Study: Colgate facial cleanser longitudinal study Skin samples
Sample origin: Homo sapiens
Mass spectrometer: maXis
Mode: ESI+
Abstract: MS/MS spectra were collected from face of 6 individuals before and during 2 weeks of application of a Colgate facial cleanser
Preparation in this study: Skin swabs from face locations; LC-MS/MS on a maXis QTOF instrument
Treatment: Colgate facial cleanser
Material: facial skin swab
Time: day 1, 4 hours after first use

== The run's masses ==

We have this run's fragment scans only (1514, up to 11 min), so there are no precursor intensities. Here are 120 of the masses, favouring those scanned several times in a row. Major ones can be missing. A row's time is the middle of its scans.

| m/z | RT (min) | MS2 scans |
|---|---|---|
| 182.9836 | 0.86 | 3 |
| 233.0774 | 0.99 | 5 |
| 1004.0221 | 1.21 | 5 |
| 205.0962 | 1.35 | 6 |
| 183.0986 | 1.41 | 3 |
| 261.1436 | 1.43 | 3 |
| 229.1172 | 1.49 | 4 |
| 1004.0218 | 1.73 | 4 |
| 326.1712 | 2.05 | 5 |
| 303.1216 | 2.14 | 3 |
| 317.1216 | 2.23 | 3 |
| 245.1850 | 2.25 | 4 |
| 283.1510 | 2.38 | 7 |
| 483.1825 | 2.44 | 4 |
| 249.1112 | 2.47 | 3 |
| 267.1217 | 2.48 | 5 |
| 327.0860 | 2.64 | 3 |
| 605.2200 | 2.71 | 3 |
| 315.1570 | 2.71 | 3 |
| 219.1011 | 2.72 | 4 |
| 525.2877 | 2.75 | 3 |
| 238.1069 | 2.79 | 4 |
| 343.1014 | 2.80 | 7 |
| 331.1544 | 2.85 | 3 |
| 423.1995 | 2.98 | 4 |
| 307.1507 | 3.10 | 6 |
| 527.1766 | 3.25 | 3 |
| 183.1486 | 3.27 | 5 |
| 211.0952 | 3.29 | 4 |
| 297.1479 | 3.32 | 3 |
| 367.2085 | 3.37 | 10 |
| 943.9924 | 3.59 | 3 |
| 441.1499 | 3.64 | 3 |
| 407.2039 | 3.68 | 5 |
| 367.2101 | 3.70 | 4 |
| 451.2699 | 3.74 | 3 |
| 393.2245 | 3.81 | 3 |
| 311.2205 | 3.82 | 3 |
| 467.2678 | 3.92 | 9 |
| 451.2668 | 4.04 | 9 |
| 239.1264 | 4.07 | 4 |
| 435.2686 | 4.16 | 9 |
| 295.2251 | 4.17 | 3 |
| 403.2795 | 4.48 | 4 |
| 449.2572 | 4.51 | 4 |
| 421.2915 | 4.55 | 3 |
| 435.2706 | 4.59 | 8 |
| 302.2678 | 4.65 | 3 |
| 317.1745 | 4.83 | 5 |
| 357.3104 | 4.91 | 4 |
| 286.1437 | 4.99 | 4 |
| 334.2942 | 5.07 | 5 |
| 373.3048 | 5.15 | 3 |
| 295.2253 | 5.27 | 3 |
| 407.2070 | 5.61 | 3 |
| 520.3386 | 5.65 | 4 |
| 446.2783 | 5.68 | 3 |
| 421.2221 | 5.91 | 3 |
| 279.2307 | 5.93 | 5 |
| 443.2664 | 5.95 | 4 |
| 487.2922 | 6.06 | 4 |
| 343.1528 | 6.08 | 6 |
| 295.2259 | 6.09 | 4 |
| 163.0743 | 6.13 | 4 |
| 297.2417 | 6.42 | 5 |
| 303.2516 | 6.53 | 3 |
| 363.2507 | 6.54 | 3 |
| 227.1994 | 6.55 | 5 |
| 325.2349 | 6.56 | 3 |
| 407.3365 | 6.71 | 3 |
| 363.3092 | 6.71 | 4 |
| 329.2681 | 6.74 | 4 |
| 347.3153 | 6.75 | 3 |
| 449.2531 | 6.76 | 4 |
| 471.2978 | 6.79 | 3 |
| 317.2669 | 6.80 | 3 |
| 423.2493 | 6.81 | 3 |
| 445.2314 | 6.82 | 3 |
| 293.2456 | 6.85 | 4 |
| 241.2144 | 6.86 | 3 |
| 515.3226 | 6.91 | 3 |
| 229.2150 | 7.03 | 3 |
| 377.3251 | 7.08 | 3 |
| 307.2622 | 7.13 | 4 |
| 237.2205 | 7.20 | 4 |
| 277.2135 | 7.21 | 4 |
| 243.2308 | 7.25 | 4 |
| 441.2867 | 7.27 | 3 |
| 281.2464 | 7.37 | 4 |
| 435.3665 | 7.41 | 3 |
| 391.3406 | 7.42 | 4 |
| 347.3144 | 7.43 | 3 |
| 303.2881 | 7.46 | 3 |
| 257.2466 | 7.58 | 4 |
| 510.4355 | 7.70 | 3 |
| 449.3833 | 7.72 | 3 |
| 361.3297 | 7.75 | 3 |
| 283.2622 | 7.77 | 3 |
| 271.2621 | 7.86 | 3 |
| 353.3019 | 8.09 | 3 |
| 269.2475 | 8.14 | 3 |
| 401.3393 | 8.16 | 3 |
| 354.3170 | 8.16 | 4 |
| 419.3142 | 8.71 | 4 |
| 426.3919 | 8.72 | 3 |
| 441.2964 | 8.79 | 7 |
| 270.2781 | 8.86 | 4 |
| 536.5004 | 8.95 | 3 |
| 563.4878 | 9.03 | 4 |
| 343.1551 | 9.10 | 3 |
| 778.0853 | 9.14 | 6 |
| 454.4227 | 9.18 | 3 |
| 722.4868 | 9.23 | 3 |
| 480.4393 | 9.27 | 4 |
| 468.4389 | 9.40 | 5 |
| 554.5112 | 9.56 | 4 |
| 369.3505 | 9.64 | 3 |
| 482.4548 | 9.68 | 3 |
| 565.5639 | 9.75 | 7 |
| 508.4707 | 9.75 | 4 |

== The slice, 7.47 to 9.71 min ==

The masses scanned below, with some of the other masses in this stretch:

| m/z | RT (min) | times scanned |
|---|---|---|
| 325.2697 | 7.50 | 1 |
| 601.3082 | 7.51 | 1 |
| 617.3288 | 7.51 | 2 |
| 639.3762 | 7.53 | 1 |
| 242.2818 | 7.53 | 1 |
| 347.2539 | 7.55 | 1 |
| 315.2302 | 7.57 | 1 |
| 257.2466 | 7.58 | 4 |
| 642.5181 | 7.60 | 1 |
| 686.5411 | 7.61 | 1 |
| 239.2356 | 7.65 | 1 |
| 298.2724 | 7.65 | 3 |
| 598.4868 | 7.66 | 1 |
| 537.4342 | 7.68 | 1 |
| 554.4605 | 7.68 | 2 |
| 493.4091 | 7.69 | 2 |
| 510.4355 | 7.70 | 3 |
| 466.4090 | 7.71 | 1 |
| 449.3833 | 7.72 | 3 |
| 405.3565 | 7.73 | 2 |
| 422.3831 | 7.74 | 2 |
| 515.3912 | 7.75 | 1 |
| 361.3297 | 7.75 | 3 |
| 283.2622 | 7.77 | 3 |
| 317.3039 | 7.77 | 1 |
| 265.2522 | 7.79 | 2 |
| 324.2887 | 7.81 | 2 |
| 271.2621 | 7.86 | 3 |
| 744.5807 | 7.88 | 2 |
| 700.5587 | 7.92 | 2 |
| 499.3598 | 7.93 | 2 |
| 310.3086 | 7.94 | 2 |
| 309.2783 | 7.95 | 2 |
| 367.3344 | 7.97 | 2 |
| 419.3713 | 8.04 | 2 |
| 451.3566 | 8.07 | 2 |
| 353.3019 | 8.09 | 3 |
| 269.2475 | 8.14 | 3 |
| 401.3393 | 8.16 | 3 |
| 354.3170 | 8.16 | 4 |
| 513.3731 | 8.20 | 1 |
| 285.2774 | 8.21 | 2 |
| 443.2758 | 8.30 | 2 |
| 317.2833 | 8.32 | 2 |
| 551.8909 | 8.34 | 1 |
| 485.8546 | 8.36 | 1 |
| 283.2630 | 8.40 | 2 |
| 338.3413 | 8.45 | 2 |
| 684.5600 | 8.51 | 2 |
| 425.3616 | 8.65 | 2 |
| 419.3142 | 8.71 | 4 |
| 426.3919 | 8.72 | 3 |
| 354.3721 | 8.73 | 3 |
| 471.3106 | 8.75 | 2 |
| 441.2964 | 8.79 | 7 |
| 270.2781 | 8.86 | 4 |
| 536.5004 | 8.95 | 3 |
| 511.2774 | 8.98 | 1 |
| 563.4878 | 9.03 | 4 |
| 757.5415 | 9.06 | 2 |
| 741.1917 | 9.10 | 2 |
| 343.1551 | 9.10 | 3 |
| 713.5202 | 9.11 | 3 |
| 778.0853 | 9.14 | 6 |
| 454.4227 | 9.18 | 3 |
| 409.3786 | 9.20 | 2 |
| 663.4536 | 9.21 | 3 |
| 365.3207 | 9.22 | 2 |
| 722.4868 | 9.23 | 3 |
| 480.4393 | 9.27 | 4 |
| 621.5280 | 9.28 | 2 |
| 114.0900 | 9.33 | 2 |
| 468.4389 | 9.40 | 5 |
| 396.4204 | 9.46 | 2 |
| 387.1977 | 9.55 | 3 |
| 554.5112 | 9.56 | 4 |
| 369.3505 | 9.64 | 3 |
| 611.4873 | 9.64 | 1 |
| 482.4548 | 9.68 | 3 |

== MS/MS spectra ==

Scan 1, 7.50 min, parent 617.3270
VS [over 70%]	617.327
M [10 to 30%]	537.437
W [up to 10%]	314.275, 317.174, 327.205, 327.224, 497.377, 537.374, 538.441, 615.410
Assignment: No annotation.

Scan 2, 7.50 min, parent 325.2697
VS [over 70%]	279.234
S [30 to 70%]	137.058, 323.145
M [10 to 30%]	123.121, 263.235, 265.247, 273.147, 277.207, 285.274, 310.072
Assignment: Best ion formula, uncertain: C18H38NaO3+. This ion alone may not settle the call. Some main peaks are unassigned, so the spectrum may be mixed.

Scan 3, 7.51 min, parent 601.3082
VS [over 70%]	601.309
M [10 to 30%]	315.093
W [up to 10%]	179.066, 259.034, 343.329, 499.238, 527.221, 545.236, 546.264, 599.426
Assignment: The ion is C28H51NaO10P+. This scan alone may not settle the call.

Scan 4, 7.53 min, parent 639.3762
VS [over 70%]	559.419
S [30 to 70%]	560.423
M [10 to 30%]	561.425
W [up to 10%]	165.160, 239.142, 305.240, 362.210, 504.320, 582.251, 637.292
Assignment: Best ion formula, uncertain: C29H60NaO11S+. Confidence 0.72.
Peak formulas, by exact mass: 559.419 = C29H60NaO8+
Possible structures for C29H60O11S [M+Na]+ (probability): CCCCCCCCCCCCCCCOCCOCCOCCOCCOCCOCCOCCOS(=O)(=O)O (in silico) 0.14 | CCCCCCCCCCCCCCCCOCCOCCOCCOCCOCCOCC(O)COS(=O)(=O)O (in silico) 0.03 | none of these 0.83

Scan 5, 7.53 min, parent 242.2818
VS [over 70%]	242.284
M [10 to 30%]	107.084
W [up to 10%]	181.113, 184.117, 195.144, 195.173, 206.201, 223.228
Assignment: Best ion formula, uncertain: C16H36N+. This scan alone may not settle the call.

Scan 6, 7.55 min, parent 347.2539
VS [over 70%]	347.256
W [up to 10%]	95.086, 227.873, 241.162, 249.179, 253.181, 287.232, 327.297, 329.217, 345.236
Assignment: The ion is C20H36NaO3+. This ion alone may not settle the call.

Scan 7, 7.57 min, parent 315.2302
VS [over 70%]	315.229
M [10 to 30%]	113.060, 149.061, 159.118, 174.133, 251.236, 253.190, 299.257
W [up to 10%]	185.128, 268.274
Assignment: Best ion formula, uncertain: C21H31O2+. This scan alone may not settle the call.

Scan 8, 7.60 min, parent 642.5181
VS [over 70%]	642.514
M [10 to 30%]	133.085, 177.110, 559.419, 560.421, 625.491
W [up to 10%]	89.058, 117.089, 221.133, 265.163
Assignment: The ion is C33H72NO10+. This scan alone may not settle the call.

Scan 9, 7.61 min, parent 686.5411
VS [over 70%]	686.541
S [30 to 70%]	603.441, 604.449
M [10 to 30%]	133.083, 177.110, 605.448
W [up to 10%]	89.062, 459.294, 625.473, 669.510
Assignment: Best ion formula, uncertain: C35H76NO11+.

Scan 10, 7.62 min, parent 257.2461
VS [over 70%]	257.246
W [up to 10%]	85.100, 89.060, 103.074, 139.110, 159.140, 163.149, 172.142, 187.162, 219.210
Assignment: C16H33O2+; most likely C16H32O2 as [M+H]+. No structure assigned.

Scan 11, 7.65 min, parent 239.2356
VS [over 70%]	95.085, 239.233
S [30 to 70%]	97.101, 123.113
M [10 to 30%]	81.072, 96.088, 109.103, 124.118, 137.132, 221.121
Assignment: Low-mass fragments fit 97.101 C7H13+, 95.085 C7H11+.

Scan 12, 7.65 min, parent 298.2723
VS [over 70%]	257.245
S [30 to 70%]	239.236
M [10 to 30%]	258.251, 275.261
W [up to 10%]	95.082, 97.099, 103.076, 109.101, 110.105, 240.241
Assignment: The ion is C18H36NO2+. Confidence 0.95.
Peak formulas, by exact mass: 109.101 = C8H13+ | 239.236 = C16H31O+ | 257.245 = C16H33O2+

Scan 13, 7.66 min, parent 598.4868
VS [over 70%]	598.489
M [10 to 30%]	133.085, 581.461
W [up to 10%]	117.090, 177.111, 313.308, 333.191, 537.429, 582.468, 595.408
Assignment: C31H68NO9+; most likely C31H64O9 as [M+NH4]+. No structure assigned. This scan alone may not settle the call. Confidence 0.70.
Peak formulas, by exact mass: 117.090 = C6H13O2+ | 313.308 = C20H41O2+ | 581.461 = C31H65O9+ | 598.489 = precursor
Possible structures for C31H64O9 [M+NH4]+ (probability): CCCCCCCCCCCCCCCOCCOCCOCCOCCOCCOCCOCCOCCO 0.24 | none of these 0.76

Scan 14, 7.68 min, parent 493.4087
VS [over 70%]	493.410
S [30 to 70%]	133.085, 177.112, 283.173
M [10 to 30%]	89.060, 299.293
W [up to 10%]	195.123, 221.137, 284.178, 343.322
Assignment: C27H57O7+; most likely C27H56O7 as [M+H]+. No structure assigned. Confidence 0.97. Likely class: Organooxygen compounds.
Peak formulas, by exact mass: 195.123 = C8H19O5+ | 283.173 = C12H27O7+ | 299.293 = C19H39O2+ | 343.322 = C21H43O3+ | 493.410 = precursor
Possible structures for C27H56O7 [M+H]+ (probability): CCCCCCCCCCCCCCCOCCOCCOCCOCCOCCOCCO 0.45 | CC(C)CCCC(C)CCCC(C)CCOCCOCCOCCOCCOCCOCCO 0.04 | none of these 0.51

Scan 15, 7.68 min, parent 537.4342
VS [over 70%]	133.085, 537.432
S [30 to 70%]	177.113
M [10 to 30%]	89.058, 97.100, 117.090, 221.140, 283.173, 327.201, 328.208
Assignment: C29H61O8+; most likely C29H60O8 as [M+H]+. No structure assigned. Confidence 0.92. Likely class: Organooxygen compounds.
Peak formulas, by exact mass: 97.100 = C7H13+ | 117.090 = C6H13O2+ | 283.173 = C12H27O7+ | 327.201 = C14H31O8+ | 537.432 = precursor
Possible structures for C29H60O8 [M+H]+ (probability): CCCCCCCCCCCCCCCOCCOCCOCCOCCOCCOCCOCCO 0.29 | none of these 0.71

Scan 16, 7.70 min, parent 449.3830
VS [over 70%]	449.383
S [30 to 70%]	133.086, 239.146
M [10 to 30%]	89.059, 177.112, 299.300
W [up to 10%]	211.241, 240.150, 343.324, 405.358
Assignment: The ion is C25H53O6+. This scan alone may not settle the call.

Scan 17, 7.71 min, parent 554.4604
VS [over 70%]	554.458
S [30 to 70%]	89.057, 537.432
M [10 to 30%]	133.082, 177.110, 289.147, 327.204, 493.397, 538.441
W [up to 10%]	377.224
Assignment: Comes out with scan 15, and the two masses fit one molecule, C29H60O8, as [M+H]+ there and [M+NH4]+ here. That would make the ion C29H64NO8+.

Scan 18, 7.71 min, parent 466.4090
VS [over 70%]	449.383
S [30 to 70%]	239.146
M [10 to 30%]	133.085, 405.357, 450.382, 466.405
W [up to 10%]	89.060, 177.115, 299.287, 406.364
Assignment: Tentatively CCCCCCCCCCCCCCCOCCOCCOCCOCCOCCO or a related isomer (C25H52O6, [M+NH4]+). Confidence 0.56. Likely class: Organooxygen compounds.
Peak formulas, by exact mass: 405.357 = C23H49O5+ | 449.383 = C25H53O6+ | 466.405 = precursor

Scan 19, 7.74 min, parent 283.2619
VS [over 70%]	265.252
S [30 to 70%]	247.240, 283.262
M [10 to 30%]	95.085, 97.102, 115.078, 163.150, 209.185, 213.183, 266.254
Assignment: The ion is C18H35O2+. This scan alone may not settle the call. Confidence 0.98.
Peak formulas, by exact mass: 95.085 = C7H11+ | 213.183 = C13H25O2+ | 247.240 = C18H31+ | 265.252 = C18H33O+ | 283.262 = precursor
Possible structures for C18H34O2 [M+H]+ (probability): 5-tetradecyloxolan-2-one, CCCCCCCCCCCCCCC1CCC(=O)O1 0.06 | 13-hexyl-oxacyclotridecan-2-one, CCCCCCC1CCCCCCCCCCC(=O)O1 0.04 | none of these 0.90

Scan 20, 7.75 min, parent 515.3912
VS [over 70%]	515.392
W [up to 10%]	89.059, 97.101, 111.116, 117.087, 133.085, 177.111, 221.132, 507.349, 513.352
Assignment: Appears at about the same time as scan 14, and the two masses fit one molecule, C27H56O7, as [M+H]+ there and [M+Na]+ here. So this ion is probably C27H56NaO7+.

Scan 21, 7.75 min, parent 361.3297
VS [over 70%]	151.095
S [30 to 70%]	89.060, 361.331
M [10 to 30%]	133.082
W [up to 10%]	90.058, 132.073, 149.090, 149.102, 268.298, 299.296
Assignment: Tentatively 2-[2-(2-pentadecoxyethoxy)ethoxy]ethanol, CCCCCCCCCCCCCCCOCCOCCOCCO or a related isomer (C21H44O4, [M+H]+). Confidence 0.64. Likely class: Organooxygen compounds.
Peak formulas, by exact mass: 151.095 = C6H15O4+ | 299.296 = C19H39O2+ | 361.331 = precursor

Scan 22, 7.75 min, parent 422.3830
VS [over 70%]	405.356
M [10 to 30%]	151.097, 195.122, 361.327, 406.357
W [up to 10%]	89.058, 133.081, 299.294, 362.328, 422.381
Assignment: Best ion formula, uncertain: C23H52NO5+. This scan alone may not settle the call. Confidence 0.73.
Peak formulas, by exact mass: 151.097 = C6H15O4+ | 195.122 = C8H19O5+ | 362.328 = C20H44NO4+ | 405.356 = C23H49O5+ | 422.381 = precursor
Possible structures for C23H48O5 [M+NH4]+ (probability): 2-[2-[2-(2-pentadecoxyethoxy)ethoxy]ethoxy]ethanol, CCCCCCCCCCCCCCCOCCOCCOCCOCCO 0.24 | none of these 0.76

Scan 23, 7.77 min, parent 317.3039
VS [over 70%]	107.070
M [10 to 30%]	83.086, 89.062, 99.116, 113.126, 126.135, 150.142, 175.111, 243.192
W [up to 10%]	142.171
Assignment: Best ion formula, uncertain: C19H41O3+. This scan alone may not settle the call. Confidence 0.71.
Peak formulas, by exact mass: 83.086 = C6H11+ | 99.116 = C7H15+ | 107.070 = C4H11O3+

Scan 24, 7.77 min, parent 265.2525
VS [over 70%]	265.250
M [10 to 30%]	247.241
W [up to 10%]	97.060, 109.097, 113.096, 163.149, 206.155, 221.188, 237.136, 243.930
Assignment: Best ion formula, uncertain: C18H33O+.

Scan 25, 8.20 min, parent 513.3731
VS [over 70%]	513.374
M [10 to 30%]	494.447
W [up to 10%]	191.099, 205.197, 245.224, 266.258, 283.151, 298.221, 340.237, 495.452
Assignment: No annotation.

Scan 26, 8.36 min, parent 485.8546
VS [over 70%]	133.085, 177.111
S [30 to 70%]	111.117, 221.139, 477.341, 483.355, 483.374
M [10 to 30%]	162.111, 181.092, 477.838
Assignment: Low-mass fragments fit 111.117 C8H15+.

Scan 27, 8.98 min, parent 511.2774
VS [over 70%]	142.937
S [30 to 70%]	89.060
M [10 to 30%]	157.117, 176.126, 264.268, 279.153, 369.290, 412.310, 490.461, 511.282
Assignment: Low-mass fragments fit 89.060 C4H9O2+. Possible markers: 89.060 (polyethylene glycol unit).

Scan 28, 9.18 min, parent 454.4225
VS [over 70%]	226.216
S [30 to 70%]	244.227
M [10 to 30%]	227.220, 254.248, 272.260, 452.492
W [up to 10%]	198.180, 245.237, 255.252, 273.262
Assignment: C28H56NO3+; most likely C28H55NO3 as [M+H]+. No structure assigned. Confidence 0.96. Likely class: Fatty Acyls.
Peak formulas, by exact mass: 226.216 = C14H28NO+ | 244.227 = C14H30NO2+ | 254.248 = C16H32NO+ | 272.260 = C16H34NO2+
Possible structures for C28H55NO3 [M+H]+ (probability): CCCCCCCCCCCCCC(=O)OCCNC(=O)CCCCCCCCCCC (in silico) 0.16 | N-dodecanoyl-N-(2-hydroxyethyl)tetradecanamide, CCCCCCCCCCCCCC(=O)N(CCO)C(=O)CCCCCCCCCCC 0.04 | none of these 0.80

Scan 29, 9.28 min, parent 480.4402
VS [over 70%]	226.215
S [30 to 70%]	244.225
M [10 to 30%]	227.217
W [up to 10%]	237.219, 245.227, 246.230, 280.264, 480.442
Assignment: The ion is C30H58NO3+. Confidence 0.98.
Peak formulas, by exact mass: 226.215 = C14H28NO+ | 244.225 = C14H30NO2+ | 480.442 = precursor

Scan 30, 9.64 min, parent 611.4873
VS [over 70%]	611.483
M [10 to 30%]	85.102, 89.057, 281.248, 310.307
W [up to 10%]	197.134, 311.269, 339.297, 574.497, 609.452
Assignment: Low-mass fragments fit 85.102 C6H13+.

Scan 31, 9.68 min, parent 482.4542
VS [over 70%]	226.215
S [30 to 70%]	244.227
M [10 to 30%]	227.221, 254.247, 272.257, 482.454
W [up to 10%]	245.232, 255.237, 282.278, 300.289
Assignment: C30H60NO3+; most likely C30H59NO3 as [M+H]+. No structure assigned. Confidence 0.99. Likely class: Fatty Acyls.
Peak formulas, by exact mass: 226.215 = C14H28NO+ | 244.227 = C14H30NO2+ | 254.247 = C16H32NO+ | 272.257 = C16H34NO2+ | 282.278 = C18H36NO+ | 300.289 = C18H38NO2+ | 482.454 = precursor
Possible structures for C30H59NO3 [M+H]+ (probability): CCCCCCCCCCCCCCCC(=O)OCCNC(=O)CCCCCCCCCCC (in silico) 0.16 | none of these 0.84

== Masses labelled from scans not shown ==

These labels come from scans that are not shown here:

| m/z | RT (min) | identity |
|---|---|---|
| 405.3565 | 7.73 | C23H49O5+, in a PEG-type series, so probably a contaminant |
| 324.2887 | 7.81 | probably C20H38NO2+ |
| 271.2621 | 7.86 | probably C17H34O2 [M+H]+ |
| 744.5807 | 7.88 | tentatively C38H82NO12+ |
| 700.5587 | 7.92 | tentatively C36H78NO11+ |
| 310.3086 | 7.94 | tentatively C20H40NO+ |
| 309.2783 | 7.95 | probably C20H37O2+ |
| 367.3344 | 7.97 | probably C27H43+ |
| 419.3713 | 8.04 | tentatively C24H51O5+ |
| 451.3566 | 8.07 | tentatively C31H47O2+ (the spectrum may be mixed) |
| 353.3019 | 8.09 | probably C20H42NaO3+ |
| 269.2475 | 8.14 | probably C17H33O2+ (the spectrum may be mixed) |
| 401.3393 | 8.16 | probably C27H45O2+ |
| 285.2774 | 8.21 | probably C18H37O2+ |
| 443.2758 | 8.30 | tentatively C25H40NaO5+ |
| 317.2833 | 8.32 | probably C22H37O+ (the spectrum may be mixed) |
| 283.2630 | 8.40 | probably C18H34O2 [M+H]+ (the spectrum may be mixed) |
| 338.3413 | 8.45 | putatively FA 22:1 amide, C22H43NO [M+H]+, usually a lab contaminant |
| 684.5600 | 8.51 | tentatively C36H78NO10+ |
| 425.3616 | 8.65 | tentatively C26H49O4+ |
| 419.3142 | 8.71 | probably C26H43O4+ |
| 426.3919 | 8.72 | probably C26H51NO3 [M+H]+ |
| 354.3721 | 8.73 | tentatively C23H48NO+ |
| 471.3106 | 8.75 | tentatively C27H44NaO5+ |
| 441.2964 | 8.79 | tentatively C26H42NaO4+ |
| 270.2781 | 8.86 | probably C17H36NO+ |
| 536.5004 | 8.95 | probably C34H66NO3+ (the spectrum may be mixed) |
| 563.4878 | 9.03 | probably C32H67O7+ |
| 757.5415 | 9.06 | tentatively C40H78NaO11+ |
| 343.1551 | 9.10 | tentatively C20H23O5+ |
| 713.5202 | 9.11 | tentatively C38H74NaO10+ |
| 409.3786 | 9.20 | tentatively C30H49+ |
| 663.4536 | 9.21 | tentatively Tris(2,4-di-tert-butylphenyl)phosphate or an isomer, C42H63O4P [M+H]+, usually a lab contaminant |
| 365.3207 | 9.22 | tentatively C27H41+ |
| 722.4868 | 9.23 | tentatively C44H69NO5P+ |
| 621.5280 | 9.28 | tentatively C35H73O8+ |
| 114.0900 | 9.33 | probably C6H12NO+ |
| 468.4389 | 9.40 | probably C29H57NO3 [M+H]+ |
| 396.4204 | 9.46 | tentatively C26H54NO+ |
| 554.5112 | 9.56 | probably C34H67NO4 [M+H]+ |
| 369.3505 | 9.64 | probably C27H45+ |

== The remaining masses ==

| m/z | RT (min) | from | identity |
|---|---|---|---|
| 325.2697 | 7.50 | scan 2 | tentatively C18H38NaO3+ (the spectrum may be mixed) |
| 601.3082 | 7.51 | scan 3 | probably C28H51NaO10P+ |
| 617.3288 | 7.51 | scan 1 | not assigned |
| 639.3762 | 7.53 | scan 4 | tentatively C29H60NaO11S+ |
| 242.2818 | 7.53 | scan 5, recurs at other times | tentatively C16H36N+ (perhaps background, or a peak's tail) |
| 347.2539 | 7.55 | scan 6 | probably C20H36NaO3+ |
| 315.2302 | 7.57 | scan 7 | tentatively C21H31O2+ |
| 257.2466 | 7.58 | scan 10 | probably C16H32O2 [M+H]+ |
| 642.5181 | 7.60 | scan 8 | probably C33H72NO10+ |
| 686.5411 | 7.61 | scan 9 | tentatively C35H76NO11+ |
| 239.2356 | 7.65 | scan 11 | not assigned |
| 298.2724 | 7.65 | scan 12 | C18H36NO2+ |
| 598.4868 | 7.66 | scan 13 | probably C31H64O9 [M+NH4]+, in a PEG-type series, so probably a contaminant |
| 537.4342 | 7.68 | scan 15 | probably C29H60O8 [M+H]+, in a PEG-type series, so probably a contaminant |
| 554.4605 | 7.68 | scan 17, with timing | probably [M+NH4]+ of the molecule that gives 537.4342 (C29H60O8), in a PEG-type series, so probably a contaminant |
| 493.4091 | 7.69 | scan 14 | probably C27H56O7 [M+H]+, in a PEG-type series, so probably a contaminant |
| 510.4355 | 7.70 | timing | probably [M+NH4]+ of the molecule that gives 493.4091 (C27H56O7), in a PEG-type series, so probably a contaminant |
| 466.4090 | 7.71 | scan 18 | tentatively CCCCCCCCCCCCCCCOCCOCCOCCOCCOCCO or an isomer, C25H52O6 [M+NH4]+, usually a lab contaminant |
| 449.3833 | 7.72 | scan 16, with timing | probably [M+H]+ of the molecule that gives 466.4090 (tentatively CCCCCCCCCCCCCCCOCCOCCOCCOCCOCCO or an isomer), usually a lab contaminant |
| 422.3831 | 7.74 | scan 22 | tentatively C23H52NO5+, in a PEG-type series, so probably a contaminant |
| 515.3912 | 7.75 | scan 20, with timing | probably [M+Na]+ of the molecule that gives 493.4091 (C27H56O7), in a PEG-type series, so probably a contaminant |
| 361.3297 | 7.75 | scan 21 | tentatively 2-[2-(2-pentadecoxyethoxy)ethoxy]ethanol or an isomer, C21H44O4 [M+H]+, usually a lab contaminant |
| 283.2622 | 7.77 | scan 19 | probably C18H35O2+ |
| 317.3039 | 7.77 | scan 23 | tentatively C19H41O3+, in a PEG-type series, so probably a contaminant |
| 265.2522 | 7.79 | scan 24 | tentatively C18H33O+ |
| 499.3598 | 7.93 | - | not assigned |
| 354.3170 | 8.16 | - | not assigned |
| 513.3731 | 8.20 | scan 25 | not assigned |
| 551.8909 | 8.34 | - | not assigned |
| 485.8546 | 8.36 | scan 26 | not assigned |
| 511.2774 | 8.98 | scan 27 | not assigned |
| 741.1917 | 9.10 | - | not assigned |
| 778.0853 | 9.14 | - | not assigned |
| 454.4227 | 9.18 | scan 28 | probably C28H55NO3 [M+H]+ |
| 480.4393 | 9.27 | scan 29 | C30H58NO3+ |
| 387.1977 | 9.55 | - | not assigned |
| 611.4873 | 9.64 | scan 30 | not assigned |
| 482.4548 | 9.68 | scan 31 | probably C30H59NO3 [M+H]+ |

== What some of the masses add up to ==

- At 7.68 min, 2 masses probably come from one molecule, C29H60O8, in a PEG-type series, so probably a contaminant: 537.4342 [M+H]+ and 554.4605 [M+NH4]+.
- At 7.69 min, 3 masses probably come from one molecule, C27H56O7, in a PEG-type series, so probably a contaminant: 493.4091 [M+H]+, 515.3912 [M+Na]+ and 510.4355 [M+NH4]+.
- At 7.71 min, 2 masses probably come from one molecule, tentatively CCCCCCCCCCCCCCCOCCOCCOCCOCCOCCO or an isomer (C25H52O6), usually a lab contaminant: 466.4090 [M+NH4]+ and 449.3833 [M+H]+.